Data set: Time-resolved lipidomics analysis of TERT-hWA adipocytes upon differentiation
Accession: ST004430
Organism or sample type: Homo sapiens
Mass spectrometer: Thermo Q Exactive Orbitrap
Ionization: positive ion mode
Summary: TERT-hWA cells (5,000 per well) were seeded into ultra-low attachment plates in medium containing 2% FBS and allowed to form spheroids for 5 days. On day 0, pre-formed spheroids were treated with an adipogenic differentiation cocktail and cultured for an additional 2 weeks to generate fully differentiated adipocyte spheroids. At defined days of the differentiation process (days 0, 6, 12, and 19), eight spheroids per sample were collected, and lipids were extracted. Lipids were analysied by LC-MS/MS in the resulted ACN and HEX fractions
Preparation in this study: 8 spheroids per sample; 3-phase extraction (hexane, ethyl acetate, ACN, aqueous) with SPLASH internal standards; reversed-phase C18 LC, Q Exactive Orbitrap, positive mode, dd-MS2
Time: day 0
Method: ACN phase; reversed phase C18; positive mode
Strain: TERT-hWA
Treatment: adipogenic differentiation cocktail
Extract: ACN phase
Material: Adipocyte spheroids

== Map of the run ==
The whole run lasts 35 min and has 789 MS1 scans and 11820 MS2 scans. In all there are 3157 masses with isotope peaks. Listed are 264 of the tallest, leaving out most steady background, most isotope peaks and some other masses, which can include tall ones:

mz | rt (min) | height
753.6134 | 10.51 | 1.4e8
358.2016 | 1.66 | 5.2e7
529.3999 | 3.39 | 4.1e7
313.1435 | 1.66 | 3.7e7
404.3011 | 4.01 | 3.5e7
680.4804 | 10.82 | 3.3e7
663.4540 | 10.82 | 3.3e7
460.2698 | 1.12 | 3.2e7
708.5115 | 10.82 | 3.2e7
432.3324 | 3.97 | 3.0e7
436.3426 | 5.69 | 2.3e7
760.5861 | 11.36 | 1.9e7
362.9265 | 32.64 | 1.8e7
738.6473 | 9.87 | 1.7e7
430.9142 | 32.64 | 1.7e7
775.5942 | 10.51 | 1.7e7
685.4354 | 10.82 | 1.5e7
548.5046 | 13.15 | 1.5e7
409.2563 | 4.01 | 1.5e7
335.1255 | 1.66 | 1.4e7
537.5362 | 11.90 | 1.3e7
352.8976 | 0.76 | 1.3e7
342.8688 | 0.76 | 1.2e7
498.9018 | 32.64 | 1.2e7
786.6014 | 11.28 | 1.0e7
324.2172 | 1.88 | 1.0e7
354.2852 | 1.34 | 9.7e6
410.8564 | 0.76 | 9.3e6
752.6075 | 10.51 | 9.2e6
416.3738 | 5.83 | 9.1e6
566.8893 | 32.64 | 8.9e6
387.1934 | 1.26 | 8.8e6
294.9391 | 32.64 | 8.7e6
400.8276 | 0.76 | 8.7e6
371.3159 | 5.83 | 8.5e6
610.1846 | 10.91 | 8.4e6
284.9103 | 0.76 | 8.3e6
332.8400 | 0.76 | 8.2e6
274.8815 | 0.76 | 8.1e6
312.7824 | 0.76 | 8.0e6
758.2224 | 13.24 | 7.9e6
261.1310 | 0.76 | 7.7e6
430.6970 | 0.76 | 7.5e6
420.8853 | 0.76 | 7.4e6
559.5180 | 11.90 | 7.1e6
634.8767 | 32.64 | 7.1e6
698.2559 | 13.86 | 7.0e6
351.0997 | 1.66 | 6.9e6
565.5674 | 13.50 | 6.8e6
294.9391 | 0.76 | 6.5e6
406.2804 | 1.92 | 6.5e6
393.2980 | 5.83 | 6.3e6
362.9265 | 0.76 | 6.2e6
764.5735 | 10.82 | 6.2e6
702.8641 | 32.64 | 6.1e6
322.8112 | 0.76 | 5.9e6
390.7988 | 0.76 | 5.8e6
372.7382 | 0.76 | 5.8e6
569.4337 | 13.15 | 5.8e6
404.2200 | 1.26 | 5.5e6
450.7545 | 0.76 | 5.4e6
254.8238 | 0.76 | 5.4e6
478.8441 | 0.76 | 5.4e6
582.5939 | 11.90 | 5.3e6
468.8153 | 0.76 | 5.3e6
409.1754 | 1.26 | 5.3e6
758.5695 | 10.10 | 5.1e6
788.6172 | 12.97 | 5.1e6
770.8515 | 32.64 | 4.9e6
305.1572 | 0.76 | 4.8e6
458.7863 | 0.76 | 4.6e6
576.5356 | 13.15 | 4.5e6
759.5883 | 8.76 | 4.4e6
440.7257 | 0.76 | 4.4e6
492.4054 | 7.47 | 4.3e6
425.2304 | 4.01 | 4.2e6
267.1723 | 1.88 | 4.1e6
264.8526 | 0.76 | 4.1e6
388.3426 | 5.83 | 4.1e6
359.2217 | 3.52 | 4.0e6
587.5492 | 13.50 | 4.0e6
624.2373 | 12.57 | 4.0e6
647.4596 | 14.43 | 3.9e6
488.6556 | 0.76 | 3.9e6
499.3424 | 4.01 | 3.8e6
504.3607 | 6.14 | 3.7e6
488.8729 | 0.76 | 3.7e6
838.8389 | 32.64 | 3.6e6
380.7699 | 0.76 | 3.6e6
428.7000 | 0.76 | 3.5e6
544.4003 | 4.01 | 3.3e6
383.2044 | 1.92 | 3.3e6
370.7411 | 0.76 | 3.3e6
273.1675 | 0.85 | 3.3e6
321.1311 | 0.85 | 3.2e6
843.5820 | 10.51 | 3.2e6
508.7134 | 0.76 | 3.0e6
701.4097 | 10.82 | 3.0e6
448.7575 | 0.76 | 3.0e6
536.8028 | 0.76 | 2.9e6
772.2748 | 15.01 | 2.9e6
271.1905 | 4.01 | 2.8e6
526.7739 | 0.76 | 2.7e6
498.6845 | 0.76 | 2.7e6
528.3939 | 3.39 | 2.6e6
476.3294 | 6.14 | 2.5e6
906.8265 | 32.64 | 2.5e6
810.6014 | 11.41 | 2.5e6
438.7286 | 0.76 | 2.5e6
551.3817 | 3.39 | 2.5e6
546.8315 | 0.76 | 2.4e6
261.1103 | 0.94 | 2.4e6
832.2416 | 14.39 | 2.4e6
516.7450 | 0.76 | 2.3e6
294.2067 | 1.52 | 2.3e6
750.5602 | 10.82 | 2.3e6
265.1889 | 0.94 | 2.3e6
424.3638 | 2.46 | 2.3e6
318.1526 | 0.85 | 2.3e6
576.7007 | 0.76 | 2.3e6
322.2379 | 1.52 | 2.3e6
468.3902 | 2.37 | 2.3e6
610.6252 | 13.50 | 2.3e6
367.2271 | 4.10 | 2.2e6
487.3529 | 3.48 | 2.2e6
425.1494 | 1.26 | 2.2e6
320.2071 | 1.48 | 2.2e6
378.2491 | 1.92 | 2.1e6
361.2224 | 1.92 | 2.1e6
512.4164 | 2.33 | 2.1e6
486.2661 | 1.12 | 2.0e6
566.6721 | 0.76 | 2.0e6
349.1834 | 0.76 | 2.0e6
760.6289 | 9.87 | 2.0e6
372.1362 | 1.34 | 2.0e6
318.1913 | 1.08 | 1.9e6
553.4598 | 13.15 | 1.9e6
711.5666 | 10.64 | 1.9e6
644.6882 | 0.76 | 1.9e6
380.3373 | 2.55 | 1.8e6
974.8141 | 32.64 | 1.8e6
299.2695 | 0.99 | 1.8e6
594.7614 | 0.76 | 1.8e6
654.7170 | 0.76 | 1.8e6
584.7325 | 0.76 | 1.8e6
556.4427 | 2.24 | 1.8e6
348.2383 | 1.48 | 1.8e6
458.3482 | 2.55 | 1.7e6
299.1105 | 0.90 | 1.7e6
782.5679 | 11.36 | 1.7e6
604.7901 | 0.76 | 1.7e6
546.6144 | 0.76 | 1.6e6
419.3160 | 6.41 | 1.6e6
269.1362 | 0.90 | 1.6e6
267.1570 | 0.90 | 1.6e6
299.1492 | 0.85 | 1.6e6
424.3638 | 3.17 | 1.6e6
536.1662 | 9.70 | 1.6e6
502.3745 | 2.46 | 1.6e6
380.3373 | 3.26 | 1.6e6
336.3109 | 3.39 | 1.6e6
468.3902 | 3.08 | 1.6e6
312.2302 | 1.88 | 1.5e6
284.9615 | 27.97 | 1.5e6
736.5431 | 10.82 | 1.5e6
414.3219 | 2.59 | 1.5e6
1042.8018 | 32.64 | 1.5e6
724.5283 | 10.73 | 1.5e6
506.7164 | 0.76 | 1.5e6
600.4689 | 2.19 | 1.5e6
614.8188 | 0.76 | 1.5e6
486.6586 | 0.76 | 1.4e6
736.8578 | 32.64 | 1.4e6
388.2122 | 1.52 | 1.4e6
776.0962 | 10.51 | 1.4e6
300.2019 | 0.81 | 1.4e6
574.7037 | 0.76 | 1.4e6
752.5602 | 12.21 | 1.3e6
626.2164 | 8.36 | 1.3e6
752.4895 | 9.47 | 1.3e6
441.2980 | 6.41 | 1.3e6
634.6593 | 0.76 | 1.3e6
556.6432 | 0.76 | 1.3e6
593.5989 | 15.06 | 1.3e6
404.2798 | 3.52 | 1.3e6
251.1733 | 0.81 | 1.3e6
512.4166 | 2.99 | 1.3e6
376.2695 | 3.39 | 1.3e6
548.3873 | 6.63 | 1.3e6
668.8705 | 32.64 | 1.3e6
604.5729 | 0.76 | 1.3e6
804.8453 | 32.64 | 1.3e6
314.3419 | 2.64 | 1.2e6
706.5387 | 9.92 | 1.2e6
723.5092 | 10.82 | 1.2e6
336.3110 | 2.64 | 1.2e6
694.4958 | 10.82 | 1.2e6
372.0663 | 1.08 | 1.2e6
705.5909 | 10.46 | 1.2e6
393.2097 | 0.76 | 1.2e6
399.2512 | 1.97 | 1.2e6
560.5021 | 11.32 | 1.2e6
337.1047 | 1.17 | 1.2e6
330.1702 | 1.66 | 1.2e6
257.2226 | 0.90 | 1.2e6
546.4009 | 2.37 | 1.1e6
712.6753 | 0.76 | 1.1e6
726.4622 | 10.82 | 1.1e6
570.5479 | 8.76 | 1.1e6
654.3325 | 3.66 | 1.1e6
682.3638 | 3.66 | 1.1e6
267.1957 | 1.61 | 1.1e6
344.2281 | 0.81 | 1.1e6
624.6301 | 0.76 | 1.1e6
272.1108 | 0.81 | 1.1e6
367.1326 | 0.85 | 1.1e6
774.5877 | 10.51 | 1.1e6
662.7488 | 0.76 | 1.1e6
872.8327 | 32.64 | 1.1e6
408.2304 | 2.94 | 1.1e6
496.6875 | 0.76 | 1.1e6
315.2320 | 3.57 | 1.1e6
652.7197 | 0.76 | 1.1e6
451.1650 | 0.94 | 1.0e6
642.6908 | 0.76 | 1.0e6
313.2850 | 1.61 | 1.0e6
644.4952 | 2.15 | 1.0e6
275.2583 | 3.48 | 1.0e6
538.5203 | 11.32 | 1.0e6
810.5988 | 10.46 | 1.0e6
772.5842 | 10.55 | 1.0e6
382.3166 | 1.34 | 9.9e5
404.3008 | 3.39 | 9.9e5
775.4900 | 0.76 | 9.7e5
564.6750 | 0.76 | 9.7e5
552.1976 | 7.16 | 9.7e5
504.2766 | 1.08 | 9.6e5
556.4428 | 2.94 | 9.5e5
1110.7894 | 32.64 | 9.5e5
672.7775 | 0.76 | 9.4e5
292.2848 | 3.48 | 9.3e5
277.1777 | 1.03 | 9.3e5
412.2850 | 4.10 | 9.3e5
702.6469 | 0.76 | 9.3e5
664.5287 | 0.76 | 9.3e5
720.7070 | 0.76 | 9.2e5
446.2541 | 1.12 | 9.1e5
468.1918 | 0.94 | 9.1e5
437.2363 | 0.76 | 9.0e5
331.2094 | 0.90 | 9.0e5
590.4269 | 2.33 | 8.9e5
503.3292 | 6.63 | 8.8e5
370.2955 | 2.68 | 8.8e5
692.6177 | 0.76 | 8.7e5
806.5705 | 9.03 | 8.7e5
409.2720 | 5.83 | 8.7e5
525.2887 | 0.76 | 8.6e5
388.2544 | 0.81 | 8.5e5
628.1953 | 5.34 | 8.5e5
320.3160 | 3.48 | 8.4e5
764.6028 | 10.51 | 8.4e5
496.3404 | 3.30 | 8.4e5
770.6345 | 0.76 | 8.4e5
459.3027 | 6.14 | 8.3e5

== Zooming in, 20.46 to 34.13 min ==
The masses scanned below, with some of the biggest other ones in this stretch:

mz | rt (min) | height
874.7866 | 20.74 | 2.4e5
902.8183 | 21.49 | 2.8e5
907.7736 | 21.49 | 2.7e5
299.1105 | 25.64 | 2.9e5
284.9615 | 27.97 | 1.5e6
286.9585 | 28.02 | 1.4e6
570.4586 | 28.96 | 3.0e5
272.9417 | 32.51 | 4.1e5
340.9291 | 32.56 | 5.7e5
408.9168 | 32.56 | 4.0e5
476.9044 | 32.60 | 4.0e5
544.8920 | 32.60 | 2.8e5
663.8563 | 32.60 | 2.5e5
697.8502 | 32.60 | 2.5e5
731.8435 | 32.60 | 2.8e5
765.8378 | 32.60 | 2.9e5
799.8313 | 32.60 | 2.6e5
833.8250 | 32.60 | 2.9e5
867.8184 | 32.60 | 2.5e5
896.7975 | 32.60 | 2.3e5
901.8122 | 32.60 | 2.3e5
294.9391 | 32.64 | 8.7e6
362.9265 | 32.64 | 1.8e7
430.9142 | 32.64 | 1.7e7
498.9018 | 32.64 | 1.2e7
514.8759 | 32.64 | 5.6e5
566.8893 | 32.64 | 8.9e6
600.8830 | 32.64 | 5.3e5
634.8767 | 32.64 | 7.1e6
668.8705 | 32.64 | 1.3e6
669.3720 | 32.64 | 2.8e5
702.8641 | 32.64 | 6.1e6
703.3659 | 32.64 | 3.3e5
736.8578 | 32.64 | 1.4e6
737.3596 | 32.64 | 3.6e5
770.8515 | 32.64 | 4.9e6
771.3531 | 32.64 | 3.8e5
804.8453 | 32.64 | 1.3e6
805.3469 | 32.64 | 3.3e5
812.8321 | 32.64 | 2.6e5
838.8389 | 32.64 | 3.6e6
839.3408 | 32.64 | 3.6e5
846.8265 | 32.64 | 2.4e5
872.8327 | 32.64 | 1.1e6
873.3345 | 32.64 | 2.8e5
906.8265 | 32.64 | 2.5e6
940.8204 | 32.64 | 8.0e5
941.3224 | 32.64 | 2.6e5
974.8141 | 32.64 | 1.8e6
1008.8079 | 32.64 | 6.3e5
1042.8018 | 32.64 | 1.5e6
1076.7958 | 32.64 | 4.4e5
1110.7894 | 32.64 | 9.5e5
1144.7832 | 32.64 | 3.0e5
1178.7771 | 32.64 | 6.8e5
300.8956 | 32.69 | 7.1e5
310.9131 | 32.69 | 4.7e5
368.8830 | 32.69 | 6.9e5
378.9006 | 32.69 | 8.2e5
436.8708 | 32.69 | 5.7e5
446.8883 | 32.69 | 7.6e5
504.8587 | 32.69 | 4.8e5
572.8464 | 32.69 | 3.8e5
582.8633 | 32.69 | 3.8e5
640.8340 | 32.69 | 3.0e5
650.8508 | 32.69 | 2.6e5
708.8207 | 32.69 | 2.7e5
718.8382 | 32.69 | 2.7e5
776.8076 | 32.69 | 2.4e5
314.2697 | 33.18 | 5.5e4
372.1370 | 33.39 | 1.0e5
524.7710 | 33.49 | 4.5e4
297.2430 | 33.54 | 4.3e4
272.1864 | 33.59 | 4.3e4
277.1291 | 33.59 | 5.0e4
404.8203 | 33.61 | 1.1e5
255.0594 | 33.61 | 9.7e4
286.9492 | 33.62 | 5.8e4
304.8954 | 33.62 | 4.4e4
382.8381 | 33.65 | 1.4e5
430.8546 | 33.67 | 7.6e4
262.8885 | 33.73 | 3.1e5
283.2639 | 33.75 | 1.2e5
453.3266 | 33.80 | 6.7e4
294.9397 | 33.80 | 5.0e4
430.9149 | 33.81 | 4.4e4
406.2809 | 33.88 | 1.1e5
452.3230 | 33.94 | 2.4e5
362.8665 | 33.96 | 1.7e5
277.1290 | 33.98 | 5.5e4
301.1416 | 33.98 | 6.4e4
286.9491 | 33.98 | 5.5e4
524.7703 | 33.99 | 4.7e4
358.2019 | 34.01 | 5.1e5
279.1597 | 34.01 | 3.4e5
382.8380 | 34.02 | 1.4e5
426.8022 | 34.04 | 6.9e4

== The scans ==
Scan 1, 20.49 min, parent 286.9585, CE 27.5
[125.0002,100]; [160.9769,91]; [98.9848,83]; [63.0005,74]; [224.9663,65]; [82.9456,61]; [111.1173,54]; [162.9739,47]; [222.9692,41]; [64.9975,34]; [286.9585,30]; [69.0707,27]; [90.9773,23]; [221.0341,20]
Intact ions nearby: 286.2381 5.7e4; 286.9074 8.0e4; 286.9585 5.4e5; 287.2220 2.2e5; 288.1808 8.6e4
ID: Best structure, with high confidence: Tris(2-chloroethyl) phosphate, O=P(OCCCl)(OCCCl)OCCCl (C6H12Cl3O4P, [M+H]+). What was isolated is the M+2 isotope of that ion.

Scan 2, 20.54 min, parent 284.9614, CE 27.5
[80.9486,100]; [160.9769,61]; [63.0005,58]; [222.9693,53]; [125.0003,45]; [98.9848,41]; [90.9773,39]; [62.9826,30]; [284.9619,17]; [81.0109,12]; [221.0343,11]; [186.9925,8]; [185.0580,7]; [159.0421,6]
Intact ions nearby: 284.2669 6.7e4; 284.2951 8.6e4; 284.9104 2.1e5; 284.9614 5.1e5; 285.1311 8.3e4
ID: Best structure, with high confidence: Tris(2-chloroethyl) phosphate, O=P(OCCCl)(OCCCl)OCCCl (C6H12Cl3O4P, [M+H]+). The spectrum may be mixed.

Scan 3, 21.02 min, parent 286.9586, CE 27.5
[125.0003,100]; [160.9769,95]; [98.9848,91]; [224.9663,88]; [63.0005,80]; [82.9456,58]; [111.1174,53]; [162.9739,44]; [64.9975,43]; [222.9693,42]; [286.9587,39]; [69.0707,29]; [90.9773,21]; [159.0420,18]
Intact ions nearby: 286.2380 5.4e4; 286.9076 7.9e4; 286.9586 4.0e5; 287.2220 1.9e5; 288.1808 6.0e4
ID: Ion formula C6H13Cl3O4P+; adduct and structure open. What was isolated is the M+2 isotope of that ion. The spectrum may be mixed.

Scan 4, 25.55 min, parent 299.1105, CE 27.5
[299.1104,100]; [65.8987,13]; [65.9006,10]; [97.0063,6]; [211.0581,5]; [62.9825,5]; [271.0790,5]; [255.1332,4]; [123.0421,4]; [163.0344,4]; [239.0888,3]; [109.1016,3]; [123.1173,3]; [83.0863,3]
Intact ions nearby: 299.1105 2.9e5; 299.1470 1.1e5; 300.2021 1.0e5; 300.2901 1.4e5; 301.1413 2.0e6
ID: Losses from the precursor: C2H4 to 271.0790, C2H4O2 to 239.0888. Ion formula C12H20NaO7+; adduct and structure open.

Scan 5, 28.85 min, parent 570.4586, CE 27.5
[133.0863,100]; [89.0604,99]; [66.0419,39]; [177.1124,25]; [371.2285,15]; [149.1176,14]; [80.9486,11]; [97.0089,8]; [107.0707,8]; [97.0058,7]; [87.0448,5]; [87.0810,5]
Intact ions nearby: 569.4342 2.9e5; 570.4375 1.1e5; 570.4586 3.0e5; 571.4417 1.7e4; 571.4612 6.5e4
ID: C29H64NO9+; most likely C29H60O9 as [M+NH4]+. No structure assigned. Class: Organooxygen compounds.
Chance of each structure for C29H60O9 [M+NH4]+:
- CCCCCCCCCCCCCOCCOCCOCCOCCOCCOCCOCCOCCO: 0.12
- CCCCCCCCCCCC(C)OCCOCCOCCOCCOCCOCCOCCOCCO: 0.10
- CCCCCCCCCCOCCOCCOCCOCCOCCOCCOCCOCCOC(C)C: 0.05
- CC(C)CCCCCCCCCCOCCOCCOCCOCCOCCOCCOCCOCCO: 0.03
- none of these: 0.70

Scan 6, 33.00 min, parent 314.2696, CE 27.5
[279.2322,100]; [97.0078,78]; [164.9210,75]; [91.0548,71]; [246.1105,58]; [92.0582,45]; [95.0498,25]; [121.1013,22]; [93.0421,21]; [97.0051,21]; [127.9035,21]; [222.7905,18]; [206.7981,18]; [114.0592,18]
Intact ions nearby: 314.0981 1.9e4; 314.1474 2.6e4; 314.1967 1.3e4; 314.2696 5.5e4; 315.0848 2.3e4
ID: Losses from the precursor: H2O + NH3 to 279.2322. Fragments: 279.2322 C18H31O2+, 121.1013 C9H13+, 95.0498 C6H7O+, 91.0548 C7H7+. Ion formula probably C18H36NO3+. Much of the strong signal is not assigned to this ion. The spectrum may be mixed.

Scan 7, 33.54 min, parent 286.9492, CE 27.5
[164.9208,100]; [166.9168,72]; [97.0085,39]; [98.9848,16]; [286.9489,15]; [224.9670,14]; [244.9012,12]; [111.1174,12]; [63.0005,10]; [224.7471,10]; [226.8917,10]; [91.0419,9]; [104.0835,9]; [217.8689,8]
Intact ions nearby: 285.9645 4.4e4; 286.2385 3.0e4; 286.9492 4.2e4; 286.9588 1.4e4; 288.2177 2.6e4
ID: Reads as inorganic or metal-containing ion. The spectrum may be mixed.

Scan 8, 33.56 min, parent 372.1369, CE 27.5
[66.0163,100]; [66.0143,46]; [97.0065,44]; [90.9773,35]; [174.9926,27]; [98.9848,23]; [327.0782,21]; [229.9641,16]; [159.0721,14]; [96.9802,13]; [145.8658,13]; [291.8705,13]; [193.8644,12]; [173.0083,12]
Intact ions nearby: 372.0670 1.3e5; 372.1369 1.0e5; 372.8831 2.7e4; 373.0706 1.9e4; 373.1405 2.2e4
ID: By mass alone: 173.0083 C6H5O6+. The spectrum may be mixed.

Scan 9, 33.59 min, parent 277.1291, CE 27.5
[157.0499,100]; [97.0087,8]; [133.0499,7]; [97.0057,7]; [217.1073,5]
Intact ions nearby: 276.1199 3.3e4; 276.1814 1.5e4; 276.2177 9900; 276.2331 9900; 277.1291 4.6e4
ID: [M+H]+ of C12H20O7, probably Triethyl citrate, CCOC(=O)CC(O)(CC(=O)OCC)C(=O)OCC. Class: Carboxylic acids and derivatives.
Chance of each structure for C12H20O7 [M+H]+:
- Triethyl citrate, CCOC(=O)CC(O)(CC(=O)OCC)C(=O)OCC: 0.84
- none of these: 0.16

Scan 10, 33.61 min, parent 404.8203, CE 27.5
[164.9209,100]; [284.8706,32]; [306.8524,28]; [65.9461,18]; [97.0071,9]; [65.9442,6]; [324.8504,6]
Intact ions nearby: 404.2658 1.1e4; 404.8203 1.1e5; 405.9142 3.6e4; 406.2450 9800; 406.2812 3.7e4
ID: Reads as inorganic or metal-containing ion.

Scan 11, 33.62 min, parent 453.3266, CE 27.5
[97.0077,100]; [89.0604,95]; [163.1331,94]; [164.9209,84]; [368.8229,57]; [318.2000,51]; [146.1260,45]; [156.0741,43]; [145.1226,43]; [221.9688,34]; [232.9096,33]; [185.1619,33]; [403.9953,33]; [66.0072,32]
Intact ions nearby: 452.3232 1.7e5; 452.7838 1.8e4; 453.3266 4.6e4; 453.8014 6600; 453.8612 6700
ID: Ion formula probably C22H46NO8+. What was isolated is the M+1 isotope of that ion.

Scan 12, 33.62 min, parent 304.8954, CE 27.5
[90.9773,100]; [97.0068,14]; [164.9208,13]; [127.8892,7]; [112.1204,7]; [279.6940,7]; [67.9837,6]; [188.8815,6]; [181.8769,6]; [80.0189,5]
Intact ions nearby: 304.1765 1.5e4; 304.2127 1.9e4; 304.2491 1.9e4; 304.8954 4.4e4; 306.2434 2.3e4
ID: Reads as inorganic or metal-containing ion. This scan alone may not settle the call.

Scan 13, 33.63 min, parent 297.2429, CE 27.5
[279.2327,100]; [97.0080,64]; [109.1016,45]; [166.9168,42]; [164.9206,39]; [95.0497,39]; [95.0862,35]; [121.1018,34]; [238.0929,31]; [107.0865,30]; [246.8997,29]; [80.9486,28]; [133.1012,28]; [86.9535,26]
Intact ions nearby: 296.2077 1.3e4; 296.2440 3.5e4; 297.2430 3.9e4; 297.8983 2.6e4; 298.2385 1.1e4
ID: Ion formula C18H33O3+; adduct and structure open.

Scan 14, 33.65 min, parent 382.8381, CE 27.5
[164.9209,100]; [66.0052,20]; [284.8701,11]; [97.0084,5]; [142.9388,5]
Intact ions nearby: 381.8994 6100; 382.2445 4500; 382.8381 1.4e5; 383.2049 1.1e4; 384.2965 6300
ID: Reads as inorganic or metal-containing ion.

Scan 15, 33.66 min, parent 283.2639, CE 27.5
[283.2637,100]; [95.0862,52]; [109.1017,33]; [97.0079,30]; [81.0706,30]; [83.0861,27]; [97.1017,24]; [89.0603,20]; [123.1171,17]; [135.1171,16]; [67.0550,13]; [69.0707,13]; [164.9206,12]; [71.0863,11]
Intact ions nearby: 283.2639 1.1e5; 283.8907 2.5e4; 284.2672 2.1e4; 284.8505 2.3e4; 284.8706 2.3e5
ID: C18H35O2+; most likely C18H34O2 as [M+H]+. No structure assigned.

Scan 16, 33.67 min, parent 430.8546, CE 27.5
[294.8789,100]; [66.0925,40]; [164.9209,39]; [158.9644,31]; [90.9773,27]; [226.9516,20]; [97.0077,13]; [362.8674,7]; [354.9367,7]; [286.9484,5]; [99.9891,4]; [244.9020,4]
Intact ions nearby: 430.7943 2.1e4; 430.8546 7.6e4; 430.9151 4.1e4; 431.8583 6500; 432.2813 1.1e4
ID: Reads as inorganic or metal-containing ion.

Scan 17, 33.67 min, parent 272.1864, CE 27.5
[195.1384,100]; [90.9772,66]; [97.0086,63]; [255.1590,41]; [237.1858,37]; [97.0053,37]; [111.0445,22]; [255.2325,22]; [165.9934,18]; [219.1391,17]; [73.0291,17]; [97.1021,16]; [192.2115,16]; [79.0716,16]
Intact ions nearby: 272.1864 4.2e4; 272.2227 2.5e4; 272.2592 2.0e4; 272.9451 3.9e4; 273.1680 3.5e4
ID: Losses from the precursor: NH3 to 255.1590. By mass alone: 111.0445 C6H7O2+. The spectrum may be mixed.

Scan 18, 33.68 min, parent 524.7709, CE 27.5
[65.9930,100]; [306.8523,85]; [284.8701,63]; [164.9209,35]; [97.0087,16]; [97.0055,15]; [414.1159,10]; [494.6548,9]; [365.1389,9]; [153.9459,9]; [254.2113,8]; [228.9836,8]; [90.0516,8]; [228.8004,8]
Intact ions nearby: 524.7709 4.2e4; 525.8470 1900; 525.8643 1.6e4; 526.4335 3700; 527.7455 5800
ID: Reads as inorganic or metal-containing ion.

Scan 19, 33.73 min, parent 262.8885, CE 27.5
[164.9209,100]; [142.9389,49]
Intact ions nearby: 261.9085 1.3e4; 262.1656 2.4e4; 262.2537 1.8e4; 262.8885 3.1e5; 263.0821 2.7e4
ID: Reads as inorganic or metal-containing ion.

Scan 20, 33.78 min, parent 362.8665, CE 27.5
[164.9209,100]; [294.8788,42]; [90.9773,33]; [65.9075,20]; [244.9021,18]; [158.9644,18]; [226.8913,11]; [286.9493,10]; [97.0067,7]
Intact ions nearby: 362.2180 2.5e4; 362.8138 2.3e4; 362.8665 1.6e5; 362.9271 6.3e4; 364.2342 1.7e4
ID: Reads as inorganic or metal-containing ion.

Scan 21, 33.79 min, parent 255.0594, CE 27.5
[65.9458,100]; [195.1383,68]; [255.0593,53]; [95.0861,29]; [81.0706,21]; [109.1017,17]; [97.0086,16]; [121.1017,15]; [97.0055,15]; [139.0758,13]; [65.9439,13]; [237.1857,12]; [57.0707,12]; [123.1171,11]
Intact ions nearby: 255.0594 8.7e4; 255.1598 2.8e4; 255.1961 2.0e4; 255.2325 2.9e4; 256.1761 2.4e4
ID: No annotation. The spectrum may be mixed.

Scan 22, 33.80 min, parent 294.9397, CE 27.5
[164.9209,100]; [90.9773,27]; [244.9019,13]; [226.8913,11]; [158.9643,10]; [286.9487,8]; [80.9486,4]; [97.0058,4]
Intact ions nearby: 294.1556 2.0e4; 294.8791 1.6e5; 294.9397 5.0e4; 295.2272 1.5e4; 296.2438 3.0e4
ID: Reads as salt cluster ion. This scan alone may not settle the call. The spectrum may be mixed.

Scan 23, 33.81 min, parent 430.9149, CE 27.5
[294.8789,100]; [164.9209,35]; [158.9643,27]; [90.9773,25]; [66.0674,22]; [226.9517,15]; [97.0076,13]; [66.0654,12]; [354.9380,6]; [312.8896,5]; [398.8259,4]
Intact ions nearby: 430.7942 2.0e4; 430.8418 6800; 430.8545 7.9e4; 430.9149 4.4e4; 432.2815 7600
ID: Reads as salt cluster ion. The spectrum may be mixed.

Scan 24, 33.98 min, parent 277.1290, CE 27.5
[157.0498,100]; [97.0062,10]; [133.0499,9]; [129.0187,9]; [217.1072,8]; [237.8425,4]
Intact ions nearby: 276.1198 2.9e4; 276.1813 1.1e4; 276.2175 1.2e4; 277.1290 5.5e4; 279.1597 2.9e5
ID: Peaks explained: 217.1072 C10H17O5+, 157.0498 C7H9O4+, 133.0499 C5H9O4+, 129.0187 C5H5O4+. [M+H]+ of C12H20O7, probably Triethyl citrate, CCOC(=O)CC(O)(CC(=O)OCC)C(=O)OCC. Class: Carboxylic acids and derivatives.
Chance of each structure for C12H20O7 [M+H]+:
- Triethyl citrate, CCOC(=O)CC(O)(CC(=O)OCC)C(=O)OCC: 0.85
- none of these: 0.15

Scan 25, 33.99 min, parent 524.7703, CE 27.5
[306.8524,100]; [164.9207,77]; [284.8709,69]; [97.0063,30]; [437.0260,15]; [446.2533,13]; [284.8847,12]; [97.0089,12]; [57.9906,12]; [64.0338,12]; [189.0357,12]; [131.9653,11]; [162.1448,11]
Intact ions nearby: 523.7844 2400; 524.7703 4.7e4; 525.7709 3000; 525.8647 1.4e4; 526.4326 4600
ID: Reads as inorganic or metal-containing ion.

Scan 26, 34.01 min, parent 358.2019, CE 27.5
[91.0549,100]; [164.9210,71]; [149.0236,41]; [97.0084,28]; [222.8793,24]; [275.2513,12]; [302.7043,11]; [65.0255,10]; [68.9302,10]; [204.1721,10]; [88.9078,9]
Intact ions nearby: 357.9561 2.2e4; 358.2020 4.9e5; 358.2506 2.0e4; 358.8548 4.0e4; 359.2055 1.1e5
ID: Ion formula C21H28NO4+; adduct and structure open. This scan alone may not settle the call.

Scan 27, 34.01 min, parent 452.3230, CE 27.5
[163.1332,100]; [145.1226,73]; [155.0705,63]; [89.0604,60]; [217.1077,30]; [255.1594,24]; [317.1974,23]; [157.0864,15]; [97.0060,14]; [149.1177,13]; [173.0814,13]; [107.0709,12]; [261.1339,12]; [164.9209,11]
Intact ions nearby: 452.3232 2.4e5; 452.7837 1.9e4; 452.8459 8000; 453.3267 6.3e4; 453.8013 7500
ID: Tentatively Bis[2-(2-butoxyethoxy)ethyl] hexandioate, CCCCOCCOCCOC(=O)CCCCC(=O)OCCOCCOCCCC (C22H42O8, [M+NH4]+).
Chance of each structure for C22H42O8 [M+NH4]+:
- Bis[2-(2-butoxyethoxy)ethyl] hexandioate, CCCCOCCOCCOC(=O)CCCCC(=O)OCCOCCOCCCC: 0.69
- none of these: 0.31

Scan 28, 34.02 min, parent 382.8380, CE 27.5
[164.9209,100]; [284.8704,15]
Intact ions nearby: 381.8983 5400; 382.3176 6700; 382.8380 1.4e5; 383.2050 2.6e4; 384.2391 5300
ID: Reads as inorganic or metal-containing ion.

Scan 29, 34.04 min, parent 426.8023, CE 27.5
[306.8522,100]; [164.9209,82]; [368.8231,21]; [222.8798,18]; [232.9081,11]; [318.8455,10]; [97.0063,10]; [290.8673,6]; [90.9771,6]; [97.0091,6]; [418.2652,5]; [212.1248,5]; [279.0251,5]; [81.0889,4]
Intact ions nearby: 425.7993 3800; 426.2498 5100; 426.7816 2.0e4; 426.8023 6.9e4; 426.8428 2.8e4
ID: Reads as inorganic or metal-containing ion.

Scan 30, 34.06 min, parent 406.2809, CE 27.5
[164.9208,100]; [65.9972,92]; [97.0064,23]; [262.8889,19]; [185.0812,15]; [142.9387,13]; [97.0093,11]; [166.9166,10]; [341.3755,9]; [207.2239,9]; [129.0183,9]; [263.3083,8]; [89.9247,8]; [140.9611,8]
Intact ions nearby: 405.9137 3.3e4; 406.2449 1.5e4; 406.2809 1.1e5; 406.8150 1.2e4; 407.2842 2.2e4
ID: Ion formula probably C20H40NO7+. This spectrum alone may not be enough to confirm it. Much of the strong signal is not assigned to this ion.

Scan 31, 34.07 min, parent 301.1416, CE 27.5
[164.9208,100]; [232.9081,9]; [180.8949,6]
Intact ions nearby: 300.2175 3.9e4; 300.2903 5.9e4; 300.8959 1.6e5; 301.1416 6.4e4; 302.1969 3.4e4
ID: Ion formula C16H22NaO4+; adduct and structure open. Another ion of the same compound would help confirm this. Much of the strong signal is not assigned to this ion. The spectrum may be mixed.

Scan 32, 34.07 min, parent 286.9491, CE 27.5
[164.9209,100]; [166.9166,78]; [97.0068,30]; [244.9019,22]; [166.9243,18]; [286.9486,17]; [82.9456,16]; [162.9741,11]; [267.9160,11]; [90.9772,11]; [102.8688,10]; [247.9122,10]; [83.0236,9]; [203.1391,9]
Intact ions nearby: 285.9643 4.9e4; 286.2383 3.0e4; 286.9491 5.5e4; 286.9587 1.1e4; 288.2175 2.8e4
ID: Reads as inorganic or metal-containing ion. The spectrum may be mixed.

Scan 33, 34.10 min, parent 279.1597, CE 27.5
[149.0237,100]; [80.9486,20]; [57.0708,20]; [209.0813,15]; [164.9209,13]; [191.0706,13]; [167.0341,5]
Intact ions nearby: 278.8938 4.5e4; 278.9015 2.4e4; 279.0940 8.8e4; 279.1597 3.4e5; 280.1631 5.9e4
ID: C16H23O4+; most likely C16H22O4 as [M+H]+. No structure assigned. Class: Benzene and substituted derivatives.
Chance of each structure for C16H22O4 [M+H]+:
- 2-O-pentan-2-yl 1-O-propyl benzene-1,2-dicarboxylate, CCCOC(=O)c1ccccc1C(=O)OC(C)CCC: 0.05
- Dibutyl phthalate, CCCCOC(=O)c1ccccc1C(=O)OCCCC: 0.04
- Diisobutyl phthalate, CC(C)COC(=O)c1ccccc1C(=O)OCC(C)C: 0.03
- none of these: 0.88

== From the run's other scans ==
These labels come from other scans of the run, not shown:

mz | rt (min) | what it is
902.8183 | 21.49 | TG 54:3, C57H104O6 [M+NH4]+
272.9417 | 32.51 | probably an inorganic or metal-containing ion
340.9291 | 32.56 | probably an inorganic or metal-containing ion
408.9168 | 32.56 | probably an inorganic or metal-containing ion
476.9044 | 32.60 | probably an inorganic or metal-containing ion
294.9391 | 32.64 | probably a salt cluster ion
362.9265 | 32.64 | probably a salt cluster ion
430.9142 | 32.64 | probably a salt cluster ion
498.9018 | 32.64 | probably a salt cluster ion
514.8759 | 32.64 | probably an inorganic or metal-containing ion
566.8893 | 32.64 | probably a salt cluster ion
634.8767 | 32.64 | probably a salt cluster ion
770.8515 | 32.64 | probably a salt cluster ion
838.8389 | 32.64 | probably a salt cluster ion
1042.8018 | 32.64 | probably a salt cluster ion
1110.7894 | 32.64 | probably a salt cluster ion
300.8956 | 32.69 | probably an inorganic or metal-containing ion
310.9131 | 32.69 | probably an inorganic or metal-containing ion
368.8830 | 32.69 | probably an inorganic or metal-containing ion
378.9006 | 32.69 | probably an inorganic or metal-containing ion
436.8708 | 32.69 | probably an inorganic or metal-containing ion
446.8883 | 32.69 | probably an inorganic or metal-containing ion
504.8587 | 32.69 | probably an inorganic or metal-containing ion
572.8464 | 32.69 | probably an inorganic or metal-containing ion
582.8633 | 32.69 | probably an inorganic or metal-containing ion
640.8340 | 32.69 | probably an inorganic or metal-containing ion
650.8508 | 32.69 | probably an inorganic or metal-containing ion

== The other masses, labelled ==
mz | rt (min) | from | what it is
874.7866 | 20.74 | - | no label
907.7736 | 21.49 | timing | probably [M+Na]+ of the molecule that gives 902.8183 (TG 54:3)
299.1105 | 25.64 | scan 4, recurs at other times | probably C12H20NaO7+ (perhaps background, or a peak's tail)
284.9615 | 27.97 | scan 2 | likely Tris(2-chloroethyl) phosphate, C6H12Cl3O4P [M+H]+ (the spectrum may be mixed), usually a lab contaminant
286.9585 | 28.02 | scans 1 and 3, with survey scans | probably an isotope peak of 284.9615
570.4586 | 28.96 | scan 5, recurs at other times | probably C29H60O9 [M+NH4]+ (perhaps background, or a peak's tail)
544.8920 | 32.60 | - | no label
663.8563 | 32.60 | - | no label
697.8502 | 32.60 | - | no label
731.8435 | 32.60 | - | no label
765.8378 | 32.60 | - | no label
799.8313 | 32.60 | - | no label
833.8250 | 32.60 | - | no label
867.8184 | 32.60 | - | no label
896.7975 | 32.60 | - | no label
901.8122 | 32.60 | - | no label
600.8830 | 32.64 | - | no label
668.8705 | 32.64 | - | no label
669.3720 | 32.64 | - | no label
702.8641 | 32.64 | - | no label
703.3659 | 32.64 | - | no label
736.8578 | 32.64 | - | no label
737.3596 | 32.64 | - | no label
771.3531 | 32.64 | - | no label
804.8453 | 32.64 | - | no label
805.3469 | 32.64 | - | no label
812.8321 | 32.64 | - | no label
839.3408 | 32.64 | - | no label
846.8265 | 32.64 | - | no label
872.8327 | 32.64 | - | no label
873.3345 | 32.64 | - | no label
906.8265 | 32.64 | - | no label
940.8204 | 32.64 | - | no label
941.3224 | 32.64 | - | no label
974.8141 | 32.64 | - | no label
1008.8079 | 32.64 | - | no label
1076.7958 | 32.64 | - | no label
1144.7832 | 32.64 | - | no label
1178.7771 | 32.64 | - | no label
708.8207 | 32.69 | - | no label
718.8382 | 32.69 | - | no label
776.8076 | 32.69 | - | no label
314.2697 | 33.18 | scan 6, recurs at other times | tentatively C18H36NO3+ (the spectrum may be mixed) (perhaps background, or a peak's tail)
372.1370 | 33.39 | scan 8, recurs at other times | no label (perhaps background, or a peak's tail)
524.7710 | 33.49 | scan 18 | probably an inorganic or metal-containing ion
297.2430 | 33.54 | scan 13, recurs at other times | C18H33O3+ (perhaps background, or a peak's tail)
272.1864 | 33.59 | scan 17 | no label
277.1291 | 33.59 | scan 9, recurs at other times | likely Triethyl citrate, C12H20O7 [M+H]+, usually a lab contaminant (perhaps background, or a peak's tail)
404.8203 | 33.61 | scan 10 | probably an inorganic or metal-containing ion
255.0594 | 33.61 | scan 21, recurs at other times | no label (perhaps background, or a peak's tail)
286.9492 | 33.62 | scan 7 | probably an inorganic or metal-containing ion
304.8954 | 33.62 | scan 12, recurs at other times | probably an inorganic or metal-containing ion (perhaps background, or a peak's tail)
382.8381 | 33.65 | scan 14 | probably an inorganic or metal-containing ion
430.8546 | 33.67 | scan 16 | probably an inorganic or metal-containing ion
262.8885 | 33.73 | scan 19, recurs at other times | probably an inorganic or metal-containing ion (perhaps background, or a peak's tail)
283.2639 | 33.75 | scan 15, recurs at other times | probably C18H34O2 [M+H]+ (perhaps background, or a peak's tail)
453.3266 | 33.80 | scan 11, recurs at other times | perhaps an isotope peak of C22H46NO8+ (perhaps background, or a peak's tail)
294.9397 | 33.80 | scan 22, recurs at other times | probably a salt cluster ion (perhaps background, or a peak's tail)
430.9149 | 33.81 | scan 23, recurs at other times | probably a salt cluster ion (perhaps background, or a peak's tail)
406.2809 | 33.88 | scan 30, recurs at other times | tentatively C20H40NO7+ (the spectrum may be mixed) (perhaps background, or a peak's tail)
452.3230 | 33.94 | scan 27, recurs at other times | tentatively Bis[2-(2-butoxyethoxy)ethyl] hexandioate, C22H42O8 [M+NH4]+, usually a lab contaminant (perhaps background, or a peak's tail)
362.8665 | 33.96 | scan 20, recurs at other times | probably an inorganic or metal-containing ion (perhaps background, or a peak's tail)
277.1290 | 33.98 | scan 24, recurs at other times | likely Triethyl citrate, C12H20O7 [M+H]+, usually a lab contaminant (perhaps background, or a peak's tail)
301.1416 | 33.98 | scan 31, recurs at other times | probably C16H22NaO4+ (the spectrum may be mixed) (perhaps background, or a peak's tail)
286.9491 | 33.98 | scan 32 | probably an inorganic or metal-containing ion
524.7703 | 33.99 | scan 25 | probably an inorganic or metal-containing ion
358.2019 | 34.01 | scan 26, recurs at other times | probably C21H28NO4+ (perhaps background, or a peak's tail)
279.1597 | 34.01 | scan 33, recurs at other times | probably C16H22O4 [M+H]+ (perhaps background, or a peak's tail)
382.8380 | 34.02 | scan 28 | probably an inorganic or metal-containing ion
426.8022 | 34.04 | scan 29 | probably an inorganic or metal-containing ion

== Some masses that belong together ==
- At 21.49 min, 2 masses probably come from one molecule, TG 54:3 (C57H104O6): 902.8183 [M+NH4]+ and 907.7736 [M+Na]+.